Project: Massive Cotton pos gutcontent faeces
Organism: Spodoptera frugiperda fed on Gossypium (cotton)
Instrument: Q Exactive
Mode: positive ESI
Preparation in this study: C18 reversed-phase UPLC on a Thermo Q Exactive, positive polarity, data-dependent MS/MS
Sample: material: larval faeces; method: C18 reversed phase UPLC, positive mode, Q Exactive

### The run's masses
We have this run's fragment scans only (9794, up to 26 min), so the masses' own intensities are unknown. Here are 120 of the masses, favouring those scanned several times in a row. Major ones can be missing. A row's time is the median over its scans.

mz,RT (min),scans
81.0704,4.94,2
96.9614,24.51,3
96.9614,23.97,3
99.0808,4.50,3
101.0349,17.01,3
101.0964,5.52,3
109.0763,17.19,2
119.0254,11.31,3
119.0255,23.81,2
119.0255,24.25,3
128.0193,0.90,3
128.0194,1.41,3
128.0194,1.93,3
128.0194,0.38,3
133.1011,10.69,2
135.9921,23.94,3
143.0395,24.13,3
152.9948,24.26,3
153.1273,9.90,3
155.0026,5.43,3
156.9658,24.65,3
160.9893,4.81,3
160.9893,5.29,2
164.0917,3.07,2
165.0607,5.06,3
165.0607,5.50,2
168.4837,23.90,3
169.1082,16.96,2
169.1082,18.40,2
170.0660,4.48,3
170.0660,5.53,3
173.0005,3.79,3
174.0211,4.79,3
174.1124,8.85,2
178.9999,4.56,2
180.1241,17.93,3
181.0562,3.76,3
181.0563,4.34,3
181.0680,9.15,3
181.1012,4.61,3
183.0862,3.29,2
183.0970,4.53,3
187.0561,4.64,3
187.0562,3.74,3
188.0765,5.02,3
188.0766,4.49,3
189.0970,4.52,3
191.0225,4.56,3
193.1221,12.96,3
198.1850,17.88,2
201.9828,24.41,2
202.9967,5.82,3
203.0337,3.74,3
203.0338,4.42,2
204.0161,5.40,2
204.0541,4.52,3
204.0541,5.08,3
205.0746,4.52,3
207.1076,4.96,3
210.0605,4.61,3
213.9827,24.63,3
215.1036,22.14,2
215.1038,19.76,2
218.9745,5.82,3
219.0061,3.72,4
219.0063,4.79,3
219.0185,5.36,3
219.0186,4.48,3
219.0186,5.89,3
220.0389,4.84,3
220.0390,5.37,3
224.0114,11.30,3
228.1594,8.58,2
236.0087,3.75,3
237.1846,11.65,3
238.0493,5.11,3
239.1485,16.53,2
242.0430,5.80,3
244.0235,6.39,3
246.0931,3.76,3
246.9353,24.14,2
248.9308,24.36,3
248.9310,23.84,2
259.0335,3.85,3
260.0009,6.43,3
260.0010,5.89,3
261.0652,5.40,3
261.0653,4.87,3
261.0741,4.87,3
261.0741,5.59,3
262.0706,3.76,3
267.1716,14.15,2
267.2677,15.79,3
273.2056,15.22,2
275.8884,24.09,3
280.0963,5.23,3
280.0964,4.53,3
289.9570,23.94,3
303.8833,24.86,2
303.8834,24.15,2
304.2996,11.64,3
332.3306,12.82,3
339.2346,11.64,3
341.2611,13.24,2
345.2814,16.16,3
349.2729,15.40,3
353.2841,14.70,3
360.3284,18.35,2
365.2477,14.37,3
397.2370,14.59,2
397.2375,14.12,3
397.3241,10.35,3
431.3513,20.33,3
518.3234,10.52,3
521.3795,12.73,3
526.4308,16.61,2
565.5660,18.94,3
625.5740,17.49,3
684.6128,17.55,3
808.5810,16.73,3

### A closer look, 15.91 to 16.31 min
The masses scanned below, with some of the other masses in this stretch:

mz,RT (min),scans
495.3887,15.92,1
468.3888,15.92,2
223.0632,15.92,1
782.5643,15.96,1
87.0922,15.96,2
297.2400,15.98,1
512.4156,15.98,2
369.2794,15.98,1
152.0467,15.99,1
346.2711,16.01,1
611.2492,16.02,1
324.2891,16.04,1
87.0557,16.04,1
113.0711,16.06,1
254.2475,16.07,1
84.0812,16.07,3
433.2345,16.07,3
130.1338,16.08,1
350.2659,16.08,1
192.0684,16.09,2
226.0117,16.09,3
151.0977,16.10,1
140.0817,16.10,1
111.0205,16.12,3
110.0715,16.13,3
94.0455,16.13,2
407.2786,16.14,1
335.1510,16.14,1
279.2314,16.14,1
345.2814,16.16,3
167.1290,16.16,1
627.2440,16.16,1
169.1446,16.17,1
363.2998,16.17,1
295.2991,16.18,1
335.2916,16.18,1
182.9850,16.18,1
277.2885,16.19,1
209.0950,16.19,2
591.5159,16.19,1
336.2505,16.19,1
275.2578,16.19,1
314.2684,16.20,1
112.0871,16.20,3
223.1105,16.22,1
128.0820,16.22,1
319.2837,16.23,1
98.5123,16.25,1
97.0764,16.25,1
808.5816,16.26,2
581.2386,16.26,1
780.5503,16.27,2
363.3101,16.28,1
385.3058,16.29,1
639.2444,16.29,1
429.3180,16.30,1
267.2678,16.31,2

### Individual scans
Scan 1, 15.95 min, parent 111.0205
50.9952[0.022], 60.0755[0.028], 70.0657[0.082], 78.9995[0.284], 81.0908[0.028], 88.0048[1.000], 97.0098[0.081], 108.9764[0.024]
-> Composition C2H8O3P+; not identified further. This scan alone may not settle the call. Much of the strong signal is not assigned to this ion.

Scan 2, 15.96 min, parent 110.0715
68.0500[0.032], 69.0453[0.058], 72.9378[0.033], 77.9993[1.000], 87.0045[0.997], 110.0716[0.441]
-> Composition C5H8N3+; not identified further. This scan alone may not settle the call. Much of the strong signal is not assigned to this ion.

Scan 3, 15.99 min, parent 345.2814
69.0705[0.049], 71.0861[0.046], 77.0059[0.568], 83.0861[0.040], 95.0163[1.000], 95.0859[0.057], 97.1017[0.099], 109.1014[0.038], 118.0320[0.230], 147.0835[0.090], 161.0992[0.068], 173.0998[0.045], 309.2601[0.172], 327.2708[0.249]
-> Formula candidates: C20H41O2S+, score 0.79. The first would be C20H40O2S as [M+H]+. If C20H41O2S+: fragments: 173.0998 C9H17OS+, 161.0992 C8H17OS+, 147.0835 C7H15OS+, 97.1017 C7H13+, 95.0859 C7H11+, 95.0163 C2H7O2S+, 77.0059 C2H5OS+, 71.0861 C5H11+, 69.0705 C5H9+. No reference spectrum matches.

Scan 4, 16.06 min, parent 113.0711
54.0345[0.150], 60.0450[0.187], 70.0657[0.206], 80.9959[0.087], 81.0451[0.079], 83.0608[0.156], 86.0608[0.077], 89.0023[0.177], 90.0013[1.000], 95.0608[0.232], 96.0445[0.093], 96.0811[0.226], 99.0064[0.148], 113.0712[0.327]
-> Composition C5H9N2O+; not identified further. This scan alone may not settle the call.

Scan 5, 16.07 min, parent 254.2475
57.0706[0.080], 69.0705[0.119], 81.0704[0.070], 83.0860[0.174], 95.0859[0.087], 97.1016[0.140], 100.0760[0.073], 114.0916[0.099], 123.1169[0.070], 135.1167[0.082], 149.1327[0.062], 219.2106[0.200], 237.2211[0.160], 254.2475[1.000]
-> Likely formula C16H31NO ([M+H]+, ion C16H32NO+). Confidence 0.75. Class: Fatty Acyls.
Peaks:
  m/z 57.0706 C4H9+ (C12H23NO lost)
  m/z 69.0705 C5H9+ (C11H23NO lost)
  m/z 81.0704 C6H9+ (C10H23NO lost)
  m/z 83.0860 C6H11+ (C10H21NO lost)
  m/z 95.0859 C7H11+ (C9H21NO lost)
  m/z 97.1016 C7H13+ (C9H19NO lost)
  m/z 100.0760 C5H10NO+ (C11H22 lost)
  m/z 114.0916 C6H12NO+ (C10H20 lost)
  m/z 123.1169 C9H15+ (C7H17NO lost)
  m/z 135.1167 C10H15+
  m/z 219.2106 C16H27+ (H2O + NH3 lost)
  m/z 237.2211 C16H29O+ (NH3 lost)
  m/z 254.2475 C16H32NO+ precursor

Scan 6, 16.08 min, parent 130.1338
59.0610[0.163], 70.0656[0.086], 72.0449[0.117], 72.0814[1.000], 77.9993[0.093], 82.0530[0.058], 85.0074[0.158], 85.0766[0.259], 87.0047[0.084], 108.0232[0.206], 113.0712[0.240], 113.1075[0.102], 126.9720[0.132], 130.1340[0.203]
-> Likely formula C6H15N3 ([M+H]+, ion C6H16N3+). Confidence 0.97. Class: Organonitrogen compounds.
Structure candidates for C6H15N3 [M+H]+, most likely first:
  N'-(4-aminobutyl)ethanimidamide, CC(N)=NCCCCN (in silico) 8%
  N=CCNCCCCN (in silico) 4%
  other 88%
Peaks:
  m/z 59.0610 C2H7N2+ (C4H9N lost)
  m/z 70.0656 C4H8N+ (C2H8N2 lost)
  m/z 72.0814 C4H10N+ (C2H6N2 lost)
  m/z 85.0766 C4H9N2+ (C2H7N lost)
  m/z 113.1075 C6H13N2+ (NH3 lost)
  m/z 130.1340 C6H16N3+ precursor

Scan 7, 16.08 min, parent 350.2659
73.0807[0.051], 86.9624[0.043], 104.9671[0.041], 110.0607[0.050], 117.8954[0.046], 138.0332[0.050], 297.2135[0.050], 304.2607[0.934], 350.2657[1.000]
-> Tentative composition C19H37NNaO3+. Confidence 0.51.
Structure candidates for C19H37NO3 [M+Na]+, most likely first:
  Ala-C16:0, CCCCCCCCCCCCCCCC(=O)NC(C)C(=O)O 12%
  other 88%
Peaks:
  m/z 110.0607 C6H8NO+
  m/z 304.2607 C18H35NNaO+ (CH2O2 lost)
  m/z 350.2657 C19H37NNaO3+ precursor

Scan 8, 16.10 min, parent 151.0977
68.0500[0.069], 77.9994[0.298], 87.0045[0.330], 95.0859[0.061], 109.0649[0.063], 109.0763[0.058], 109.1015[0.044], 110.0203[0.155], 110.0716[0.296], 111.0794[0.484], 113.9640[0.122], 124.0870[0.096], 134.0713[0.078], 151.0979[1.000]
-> Composition C7H11N4+; not identified further. Confidence 0.94.
Peaks:
  m/z 68.0500 C4H6N+ (C3H5N3 lost)
  m/z 109.0763 C6H9N2+ (CH2N2 lost)
  m/z 110.0716 C5H8N3+ (C2H3N lost)
  m/z 124.0870 C6H10N3+ (HCN lost)
  m/z 134.0713 C7H8N3+ (NH3 lost)
  m/z 151.0979 C7H11N4+ precursor

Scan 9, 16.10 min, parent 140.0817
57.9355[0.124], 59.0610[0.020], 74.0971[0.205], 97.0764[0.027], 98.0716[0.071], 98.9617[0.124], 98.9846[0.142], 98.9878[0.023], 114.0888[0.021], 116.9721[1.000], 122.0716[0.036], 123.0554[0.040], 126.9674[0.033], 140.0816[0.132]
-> Likely formula C6H9N3O ([M+H]+, ion C6H10N3O+). Much of the strong signal is not assigned to this ion.

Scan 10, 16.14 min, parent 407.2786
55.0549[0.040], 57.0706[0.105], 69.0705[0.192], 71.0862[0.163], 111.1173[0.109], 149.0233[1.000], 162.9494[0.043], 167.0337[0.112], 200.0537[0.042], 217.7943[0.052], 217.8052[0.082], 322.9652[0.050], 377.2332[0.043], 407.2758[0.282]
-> Likely formula C24H38O5 ([M+H]+, ion C24H39O5+). Confidence 0.95. Class: Benzene and substituted derivatives.
Peaks:
  m/z 57.0706 C4H9+
  m/z 69.0705 C5H9+
  m/z 71.0862 C5H11+
  m/z 111.1173 C8H15+
  m/z 149.0233 C8H5O3+
  m/z 167.0337 C8H7O4+
  m/z 377.2332 C22H33O5+ (C2H6 lost)
  m/z 407.2758 C24H39O5+ precursor

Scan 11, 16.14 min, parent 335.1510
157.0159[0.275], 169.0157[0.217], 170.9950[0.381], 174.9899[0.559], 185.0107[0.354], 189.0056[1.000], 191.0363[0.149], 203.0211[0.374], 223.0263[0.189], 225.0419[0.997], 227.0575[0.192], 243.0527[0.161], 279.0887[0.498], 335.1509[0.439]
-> Probably not a sample metabolite as such: nickel adduct ion, NiC16H27N3O+. Confidence 0.84.

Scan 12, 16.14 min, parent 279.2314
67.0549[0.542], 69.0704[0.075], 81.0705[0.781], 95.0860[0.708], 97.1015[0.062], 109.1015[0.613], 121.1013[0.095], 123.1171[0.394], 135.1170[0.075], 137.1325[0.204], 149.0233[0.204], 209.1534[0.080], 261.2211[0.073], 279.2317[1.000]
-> Composition C18H31O2+; not identified further. Confidence 1.00. Class: Fatty Acyls.
Peaks:
  m/z 67.0549 C5H7+
  m/z 69.0704 C5H9+
  m/z 81.0705 C6H9+ (C12H22O2 lost)
  m/z 95.0860 C7H11+ (C11H20O2 lost)
  m/z 97.1015 C7H13+ (C11H18O2 lost)
  m/z 109.1015 C8H13+ (C10H18O2 lost)
  m/z 121.1013 C9H13+ (C9H18O2 lost)
  m/z 123.1171 C9H15+ (C9H16O2 lost)
  m/z 135.1170 C10H15+ (C8H16O2 lost)
  m/z 137.1325 C10H17+ (C8H14O2 lost)
  m/z 209.1534 C13H21O2+ (C5H10 lost)
  m/z 261.2211 C18H29O+ (H2O lost)
  m/z 279.2317 C18H31O2+ precursor

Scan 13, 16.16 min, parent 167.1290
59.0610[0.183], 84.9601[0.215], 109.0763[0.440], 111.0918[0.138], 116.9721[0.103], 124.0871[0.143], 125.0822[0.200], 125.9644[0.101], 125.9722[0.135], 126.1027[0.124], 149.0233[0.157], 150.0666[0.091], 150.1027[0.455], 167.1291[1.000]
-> Likely formula C8H14N4 ([M+H]+, ion C8H15N4+). Confidence 0.73.
Peaks:
  m/z 59.0610 C2H7N2+ (C6H8N2 lost)
  m/z 109.0763 C6H9N2+ (C2H6N2 lost)
  m/z 111.0918 C6H11N2+ (C2H4N2 lost)
  m/z 124.0871 C6H10N3+ (C2H5N lost)
  m/z 125.0822 C5H9N4+ (C3H6 lost)
  m/z 126.1027 C6H12N3+ (C2H3N lost)
  m/z 150.1027 C8H12N3+ (NH3 lost)
  m/z 167.1291 C8H15N4+ precursor

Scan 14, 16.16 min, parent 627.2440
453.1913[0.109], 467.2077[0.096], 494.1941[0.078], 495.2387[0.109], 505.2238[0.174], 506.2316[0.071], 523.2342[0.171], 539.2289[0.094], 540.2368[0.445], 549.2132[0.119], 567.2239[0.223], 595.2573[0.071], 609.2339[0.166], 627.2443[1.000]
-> Likely formula C34H34N4O8 ([M+H]+, ion C34H35N4O8+). Confidence 0.86. Class: Tetrapyrroles and derivatives.
Peaks:
  m/z 453.1913 C26H29O7+ (C8H6N4O lost)
  m/z 494.1941 C26H28N3O7+ (C8H7NO lost)
  m/z 539.2289 C31H31N4O5+ (C3H4O3 lost)
  m/z 549.2132 C32H29N4O5+ (C2H6O3 lost)
  m/z 567.2239 C32H31N4O6+ (C2H4O2 lost)
  m/z 609.2339 C34H33N4O7+ (H2O lost)
  m/z 627.2443 C34H35N4O8+ precursor

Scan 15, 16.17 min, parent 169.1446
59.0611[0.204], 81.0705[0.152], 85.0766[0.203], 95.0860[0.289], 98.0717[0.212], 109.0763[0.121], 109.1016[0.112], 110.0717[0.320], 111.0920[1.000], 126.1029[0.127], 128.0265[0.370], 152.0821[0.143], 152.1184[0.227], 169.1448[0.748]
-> Neutral losses: NH3 to 152.1184, C3H9N to 110.0717. Small ions: 152.1184 C8H14N3+, 126.1029 C6H12N3+, 111.0920 C6H11N2+, 110.0717 C5H8N3+, 109.1016 C8H13+, 109.0763 C6H9N2+, 98.0717 C4H8N3+, 85.0766 C4H9N2+, 59.0611 C2H7N2+. Often a marker: 110.0717 (histidine immonium); isomers are possible. No confident formula. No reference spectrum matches.

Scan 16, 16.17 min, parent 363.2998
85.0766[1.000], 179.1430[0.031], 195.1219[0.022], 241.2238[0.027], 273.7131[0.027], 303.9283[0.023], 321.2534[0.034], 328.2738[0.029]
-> Small ions: 85.0766 C4H9N2+. Formula candidates: C22H39N2O2+, score 0.71. The first would be C22H38N2O2 as [M+H]+. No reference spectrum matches.

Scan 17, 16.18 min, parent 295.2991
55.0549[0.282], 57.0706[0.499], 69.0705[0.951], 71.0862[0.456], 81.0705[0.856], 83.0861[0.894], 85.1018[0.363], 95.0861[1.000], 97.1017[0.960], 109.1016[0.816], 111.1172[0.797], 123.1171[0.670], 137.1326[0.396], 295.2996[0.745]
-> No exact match. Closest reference: FA 18:1 ([M+H-H2O]+ 265.2526), shifted by +30.0470 (+C2H6). Ion formula C20H39O+. Treat the relationship as a lead only.
Peaks:
  m/z 55.0549 C4H7+
  m/z 57.0706 C4H9+
  m/z 69.0705 C5H9+
  m/z 71.0862 C5H11+
  m/z 81.0705 C6H9+
  m/z 83.0861 C6H11+
  m/z 85.1018 C6H13+
  m/z 95.0861 C7H11+
  m/z 97.1017 C7H13+ (C13H26O lost)
  m/z 109.1016 C8H13+ (C12H26O lost)
  m/z 111.1172 C8H15+ (C12H24O lost)
  m/z 123.1171 C9H15+ (C11H24O lost)
  m/z 137.1326 C10H17+ (C10H22O lost)
  m/z 295.2996 C20H39O+ precursor

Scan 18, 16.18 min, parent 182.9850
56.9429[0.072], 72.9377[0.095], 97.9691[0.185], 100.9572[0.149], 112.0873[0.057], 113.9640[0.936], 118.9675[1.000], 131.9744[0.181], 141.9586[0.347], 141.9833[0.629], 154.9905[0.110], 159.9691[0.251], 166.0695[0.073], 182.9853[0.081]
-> Probably not a sample metabolite as such: iron adduct ion, FeC5H7N2O2+. Confidence 0.93.

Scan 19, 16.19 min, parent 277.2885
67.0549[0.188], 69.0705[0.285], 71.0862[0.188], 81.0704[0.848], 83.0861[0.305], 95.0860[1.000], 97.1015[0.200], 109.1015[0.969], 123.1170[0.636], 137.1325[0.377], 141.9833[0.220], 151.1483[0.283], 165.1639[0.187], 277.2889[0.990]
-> Composition C20H37+; not identified further. Confidence 1.00.
Peaks:
  m/z 67.0549 C5H7+
  m/z 69.0705 C5H9+
  m/z 71.0862 C5H11+
  m/z 81.0704 C6H9+ (C14H28 lost)
  m/z 83.0861 C6H11+ (C14H26 lost)
  m/z 95.0860 C7H11+ (C13H26 lost)
  m/z 97.1015 C7H13+ (C13H24 lost)
  m/z 109.1015 C8H13+ (C12H24 lost)
  m/z 123.1170 C9H15+ (C11H22 lost)
  m/z 137.1325 C10H17+ (C10H20 lost)
  m/z 151.1483 C11H19+ (C9H18 lost)
  m/z 165.1639 C12H21+ (C8H16 lost)
  m/z 277.2889 C20H37+ precursor

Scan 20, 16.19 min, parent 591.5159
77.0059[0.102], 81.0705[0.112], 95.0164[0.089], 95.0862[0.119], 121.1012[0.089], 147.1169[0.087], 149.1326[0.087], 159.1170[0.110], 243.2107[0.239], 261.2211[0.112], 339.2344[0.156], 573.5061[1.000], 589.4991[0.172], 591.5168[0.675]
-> Neutral losses: H2O to 573.5061. Formula candidates: C38H71O2S+, score 0.79. If C38H71O2S+: assigned ions: 573.5061 C38H69OS+, 261.2211 C18H29O+, 243.2107 C18H27+, 159.1170 C12H15+, 149.1326 C11H17+, 147.1169 C11H15+, 121.1012 C9H13+, 95.0862 C7H11+, 95.0164 C2H7O2S+, 81.0705 C6H9+, 77.0059 C2H5OS+. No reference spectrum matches.

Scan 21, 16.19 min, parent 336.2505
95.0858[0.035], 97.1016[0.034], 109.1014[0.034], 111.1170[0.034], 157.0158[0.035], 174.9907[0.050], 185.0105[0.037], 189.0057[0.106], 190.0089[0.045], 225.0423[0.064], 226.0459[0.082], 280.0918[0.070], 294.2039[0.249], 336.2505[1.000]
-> Composition C18H35NNaO3+; not identified further. This ion alone may not settle the call.

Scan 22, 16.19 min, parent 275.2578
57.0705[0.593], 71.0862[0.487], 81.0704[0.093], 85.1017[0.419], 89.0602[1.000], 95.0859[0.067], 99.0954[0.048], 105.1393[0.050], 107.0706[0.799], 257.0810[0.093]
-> [M+H]+ of C16H34O3; probably 2-(2-dodecoxyethoxy)ethanol, CCCCCCCCCCCCOCCOCCO or a near isomer. Confidence 0.76. Class: Organooxygen compounds.
Peaks:
  m/z 57.0705 C4H9+
  m/z 71.0862 C5H11+
  m/z 81.0704 C6H9+
  m/z 85.1017 C6H13+ (C10H22O3 lost)
  m/z 95.0859 C7H11+
  m/z 107.0706 C4H11O3+ (C12H24 lost)

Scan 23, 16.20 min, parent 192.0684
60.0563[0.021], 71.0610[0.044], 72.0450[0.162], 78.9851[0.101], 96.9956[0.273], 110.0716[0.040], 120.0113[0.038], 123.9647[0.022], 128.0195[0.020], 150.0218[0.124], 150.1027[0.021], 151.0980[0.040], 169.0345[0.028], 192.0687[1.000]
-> Neutral losses: C3H6 to 150.0218. Formula candidates: C7H14NO3S+, score 0.88. The first would be C7H13NO3S as [M+H]+. If C7H14NO3S+: assigned product ions: 150.0218 C4H8NO3S+, 120.0113 C3H6NO2S+, 96.9956 CH5O3S+, 78.9851 CH3O2S+, 72.0450 C3H6NO+. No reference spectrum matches.

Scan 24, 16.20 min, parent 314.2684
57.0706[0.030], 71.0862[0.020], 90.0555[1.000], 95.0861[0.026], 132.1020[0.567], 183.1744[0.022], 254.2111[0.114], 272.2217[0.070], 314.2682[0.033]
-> Likely formula C18H35NO3 ([M+H]+, ion C18H36NO3+). Confidence 0.96. Class: Carboxylic acids and derivatives.
Peaks:
  m/z 90.0555 C3H8NO2+
  m/z 132.1020 C6H14NO2+ (C12H22O lost)
  m/z 272.2217 C15H30NO3+ (C3H6 lost)
  m/z 314.2682 C18H36NO3+ precursor

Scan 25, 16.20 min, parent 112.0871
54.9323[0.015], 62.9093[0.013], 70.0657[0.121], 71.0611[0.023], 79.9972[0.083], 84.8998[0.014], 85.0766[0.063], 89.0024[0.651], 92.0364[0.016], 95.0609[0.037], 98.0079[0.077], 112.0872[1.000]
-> Likely formula C5H9N3 ([M+H]+, ion C5H10N3+).

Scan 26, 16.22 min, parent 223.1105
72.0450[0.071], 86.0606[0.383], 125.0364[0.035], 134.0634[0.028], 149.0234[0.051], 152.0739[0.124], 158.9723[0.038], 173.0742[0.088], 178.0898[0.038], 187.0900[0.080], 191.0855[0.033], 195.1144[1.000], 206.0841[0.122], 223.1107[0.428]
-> Neutral losses: NH3 to 206.0841. Small ions: 86.0606 C4H8NO+, 72.0450 C3H6NO+. No confident formula. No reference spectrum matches.

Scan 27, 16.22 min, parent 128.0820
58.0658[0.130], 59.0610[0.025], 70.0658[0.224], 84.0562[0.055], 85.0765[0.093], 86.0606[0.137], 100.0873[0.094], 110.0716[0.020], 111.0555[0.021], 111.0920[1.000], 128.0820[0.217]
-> Tentative composition C5H10N3O+. Much of the strong signal is not assigned to this ion.

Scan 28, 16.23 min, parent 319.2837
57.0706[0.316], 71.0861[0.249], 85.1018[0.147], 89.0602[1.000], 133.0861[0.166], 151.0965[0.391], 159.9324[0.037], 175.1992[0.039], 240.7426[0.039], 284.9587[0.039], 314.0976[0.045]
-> Triethylene Glycol Monododecyl Ether, C18H38O4, [M+H]+, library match (level 2). SMILES CCCCCCCCCCCCOCCOCCOCCO Chain, branch and double-bond positions are not determined.
Peaks:
  m/z 57.0706 C4H9+
  m/z 71.0861 C5H11+
  m/z 85.1018 C6H13+
  m/z 151.0965 C6H15O4+ (C12H24 lost)

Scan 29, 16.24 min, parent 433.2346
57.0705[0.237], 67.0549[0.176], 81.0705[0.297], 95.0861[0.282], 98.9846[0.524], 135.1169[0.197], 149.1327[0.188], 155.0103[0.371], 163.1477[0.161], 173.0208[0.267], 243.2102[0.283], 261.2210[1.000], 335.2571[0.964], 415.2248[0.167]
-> Composition C21H38O7P+; not identified further. Confidence 1.00. Class: Glycerophospholipids.
Peaks:
  m/z 57.0705 C4H9+
  m/z 67.0549 C5H7+
  m/z 81.0705 C6H9+
  m/z 95.0861 C7H11+
  m/z 98.9846 H4O4P+
  m/z 135.1169 C10H15+
  m/z 149.1327 C11H17+
  m/z 155.0103 C3H8O5P+
  m/z 163.1477 C12H19+
  m/z 173.0208 C3H10O6P+
  m/z 415.2248 C21H36O6P+ (H2O lost)

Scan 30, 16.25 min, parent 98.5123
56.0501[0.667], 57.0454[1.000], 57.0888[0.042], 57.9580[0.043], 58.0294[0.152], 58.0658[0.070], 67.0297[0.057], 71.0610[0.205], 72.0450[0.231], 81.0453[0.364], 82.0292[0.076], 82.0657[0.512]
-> No confident formula. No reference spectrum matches.

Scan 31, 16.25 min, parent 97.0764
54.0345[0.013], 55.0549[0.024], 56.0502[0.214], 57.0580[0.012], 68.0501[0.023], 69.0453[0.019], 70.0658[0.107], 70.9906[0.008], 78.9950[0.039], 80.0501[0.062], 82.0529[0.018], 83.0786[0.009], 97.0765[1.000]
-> Composition C5H9N2+; not identified further. Confidence 1.00.
Peaks:
  m/z 54.0345 C3H4N+ (C2H5N lost)
  m/z 55.0549 C4H7+ (CH2N2 lost)
  m/z 56.0502 C3H6N+ (C2H3N lost)
  m/z 68.0501 C4H6N+ (CH3N lost)
  m/z 69.0453 C3H5N2+ (C2H4 lost)
  m/z 70.0658 C4H8N+ (HCN lost)
  m/z 80.0501 C5H6N+ (NH3 lost)
  m/z 97.0765 C5H9N2+ precursor

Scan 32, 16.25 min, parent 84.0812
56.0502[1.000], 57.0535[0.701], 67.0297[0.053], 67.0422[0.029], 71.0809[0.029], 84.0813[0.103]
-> Likely formula C5H9N ([M+H]+, ion C5H10N+). Confidence 0.75.
Peaks:
  m/z 56.0502 C3H6N+ (C2H4 lost)
  m/z 84.0813 C5H10N+ precursor

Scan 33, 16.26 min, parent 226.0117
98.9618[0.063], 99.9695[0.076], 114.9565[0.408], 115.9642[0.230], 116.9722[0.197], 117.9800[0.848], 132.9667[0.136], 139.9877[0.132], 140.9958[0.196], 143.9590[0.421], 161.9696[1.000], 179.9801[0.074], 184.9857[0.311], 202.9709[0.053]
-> Reads as inorganic or metal-containing ion. Confidence 0.80.

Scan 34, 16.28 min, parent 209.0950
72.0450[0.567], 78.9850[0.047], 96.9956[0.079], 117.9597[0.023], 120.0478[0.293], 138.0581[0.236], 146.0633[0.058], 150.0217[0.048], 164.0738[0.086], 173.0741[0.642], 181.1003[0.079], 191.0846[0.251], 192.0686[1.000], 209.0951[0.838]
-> Tentative composition C7H17N2O3S+. This spectrum alone may not be enough to confirm it. Confidence 0.84.
Peaks:
  m/z 72.0450 C3H6NO+ (C4H11NO2S lost)
  m/z 78.9850 CH3O2S+ (C6H14N2O lost)
  m/z 96.9956 CH5O3S+ (C6H12N2 lost)
  m/z 120.0478 C4H10NOS+ (C3H7NO2 lost)
  m/z 138.0581 C4H12NO2S+ (C3H5NO lost)
  m/z 146.0633 C6H12NOS+ (CH5NO2 lost)
  m/z 150.0217 C4H8NO3S+ (C3H9N lost)
  m/z 164.0738 C6H14NO2S+ (CH3NO lost)
  m/z 173.0741 C7H13N2OS+ (2 H2O lost)
  m/z 181.1003 C6H17N2O2S+ (CO lost)
  m/z 191.0846 C7H15N2O2S+ (H2O lost)
  m/z 192.0686 C7H14NO3S+ (NH3 lost)
  m/z 209.0951 C7H17N2O3S+ precursor

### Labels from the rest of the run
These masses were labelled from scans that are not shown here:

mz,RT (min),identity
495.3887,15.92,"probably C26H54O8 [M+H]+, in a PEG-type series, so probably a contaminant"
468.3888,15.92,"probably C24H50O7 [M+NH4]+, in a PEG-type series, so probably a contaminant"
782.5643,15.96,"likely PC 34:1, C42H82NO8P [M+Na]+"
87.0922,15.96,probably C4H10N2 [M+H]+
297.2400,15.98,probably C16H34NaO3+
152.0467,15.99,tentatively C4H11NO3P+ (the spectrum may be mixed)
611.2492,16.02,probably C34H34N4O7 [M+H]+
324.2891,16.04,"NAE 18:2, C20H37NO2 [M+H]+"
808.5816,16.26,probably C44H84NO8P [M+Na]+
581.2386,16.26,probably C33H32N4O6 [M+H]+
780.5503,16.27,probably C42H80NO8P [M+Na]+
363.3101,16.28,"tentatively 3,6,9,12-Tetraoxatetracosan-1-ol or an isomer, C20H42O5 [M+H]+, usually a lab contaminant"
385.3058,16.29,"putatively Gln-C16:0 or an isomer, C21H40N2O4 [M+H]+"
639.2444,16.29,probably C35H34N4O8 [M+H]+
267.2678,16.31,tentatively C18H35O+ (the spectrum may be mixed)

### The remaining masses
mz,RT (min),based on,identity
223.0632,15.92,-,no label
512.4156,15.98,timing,"probably [M+NH4]+ of the molecule that gives 495.3887 (C26H54O8), in a PEG-type series, so probably a contaminant"
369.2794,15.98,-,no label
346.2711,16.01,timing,probably [M+Na]+ of the molecule that gives 324.2891 (NAE 18:2)
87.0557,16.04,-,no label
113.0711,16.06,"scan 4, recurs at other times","probably C5H9N2O+ (perhaps background, or a peak's tail)"
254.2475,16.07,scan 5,probably C16H31NO [M+H]+
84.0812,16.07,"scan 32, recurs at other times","probably C5H9N [M+H]+ (perhaps background, or a peak's tail)"
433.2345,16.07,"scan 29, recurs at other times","C21H38O7P+ (perhaps background, or a peak's tail)"
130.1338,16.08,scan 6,probably C6H15N3 [M+H]+
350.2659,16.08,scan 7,tentatively C19H37NNaO3+
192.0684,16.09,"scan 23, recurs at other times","no label (perhaps background, or a peak's tail)"
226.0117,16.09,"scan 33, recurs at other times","probably an inorganic or metal-containing ion (perhaps background, or a peak's tail)"
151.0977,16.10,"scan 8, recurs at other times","C7H11N4+ (perhaps background, or a peak's tail)"
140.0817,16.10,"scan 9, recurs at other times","probably C6H9N3O [M+H]+ (the spectrum may be mixed) (perhaps background, or a peak's tail)"
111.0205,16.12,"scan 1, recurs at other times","probably C2H8O3P+ (the spectrum may be mixed) (perhaps background, or a peak's tail)"
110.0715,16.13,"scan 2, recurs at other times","probably C5H8N3+ (the spectrum may be mixed) (perhaps background, or a peak's tail)"
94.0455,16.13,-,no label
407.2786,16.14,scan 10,probably C24H38O5 [M+H]+
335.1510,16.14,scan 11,probably a nickel adduct ion
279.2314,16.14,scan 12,C18H31O2+
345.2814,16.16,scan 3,no label
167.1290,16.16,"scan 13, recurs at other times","probably C8H14N4 [M+H]+ (perhaps background, or a peak's tail)"
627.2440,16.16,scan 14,probably C34H34N4O8 [M+H]+
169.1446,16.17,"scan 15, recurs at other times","no label (perhaps background, or a peak's tail)"
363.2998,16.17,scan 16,no label
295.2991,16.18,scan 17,C20H39O+
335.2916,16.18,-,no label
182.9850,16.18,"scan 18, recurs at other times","probably an iron adduct ion (perhaps background, or a peak's tail)"
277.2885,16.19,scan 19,C20H37+
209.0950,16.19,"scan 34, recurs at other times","tentatively C7H17N2O3S+ (perhaps background, or a peak's tail)"
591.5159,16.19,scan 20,no label
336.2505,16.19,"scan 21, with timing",probably [M+Na]+ of the molecule that gives 314.2684 (C18H35NO3)
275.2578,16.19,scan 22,"likely 2-(2-dodecoxyethoxy)ethanol or an isomer, C16H34O3 [M+H]+, usually a lab contaminant"
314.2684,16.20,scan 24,probably C18H35NO3 [M+H]+
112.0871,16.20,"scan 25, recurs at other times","probably C5H9N3 [M+H]+ (perhaps background, or a peak's tail)"
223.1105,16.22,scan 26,no label
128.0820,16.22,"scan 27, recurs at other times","tentatively C5H10N3O+ (the spectrum may be mixed) (perhaps background, or a peak's tail)"
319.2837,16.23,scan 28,"putatively Triethylene Glycol Monododecyl Ether or an isomer, C18H38O4 [M+H]+, usually a lab contaminant"
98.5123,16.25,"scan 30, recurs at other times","no label (perhaps background, or a peak's tail)"
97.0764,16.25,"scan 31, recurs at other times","C5H9N2+ (perhaps background, or a peak's tail)"
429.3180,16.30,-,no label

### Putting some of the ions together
- At 15.92 min, 2 masses probably come from one molecule, C26H54O8, in a PEG-type series, so probably a contaminant: 495.3887 [M+H]+ and 512.4156 [M+NH4]+.
- At 16.04 min, 2 masses probably come from one molecule, NAE 18:2 (C20H37NO2): 324.2891 [M+H]+ and 346.2711 [M+Na]+.
- At 16.20 min, 2 masses probably come from one molecule, C18H35NO3: 314.2684 [M+H]+ and 336.2505 [M+Na]+.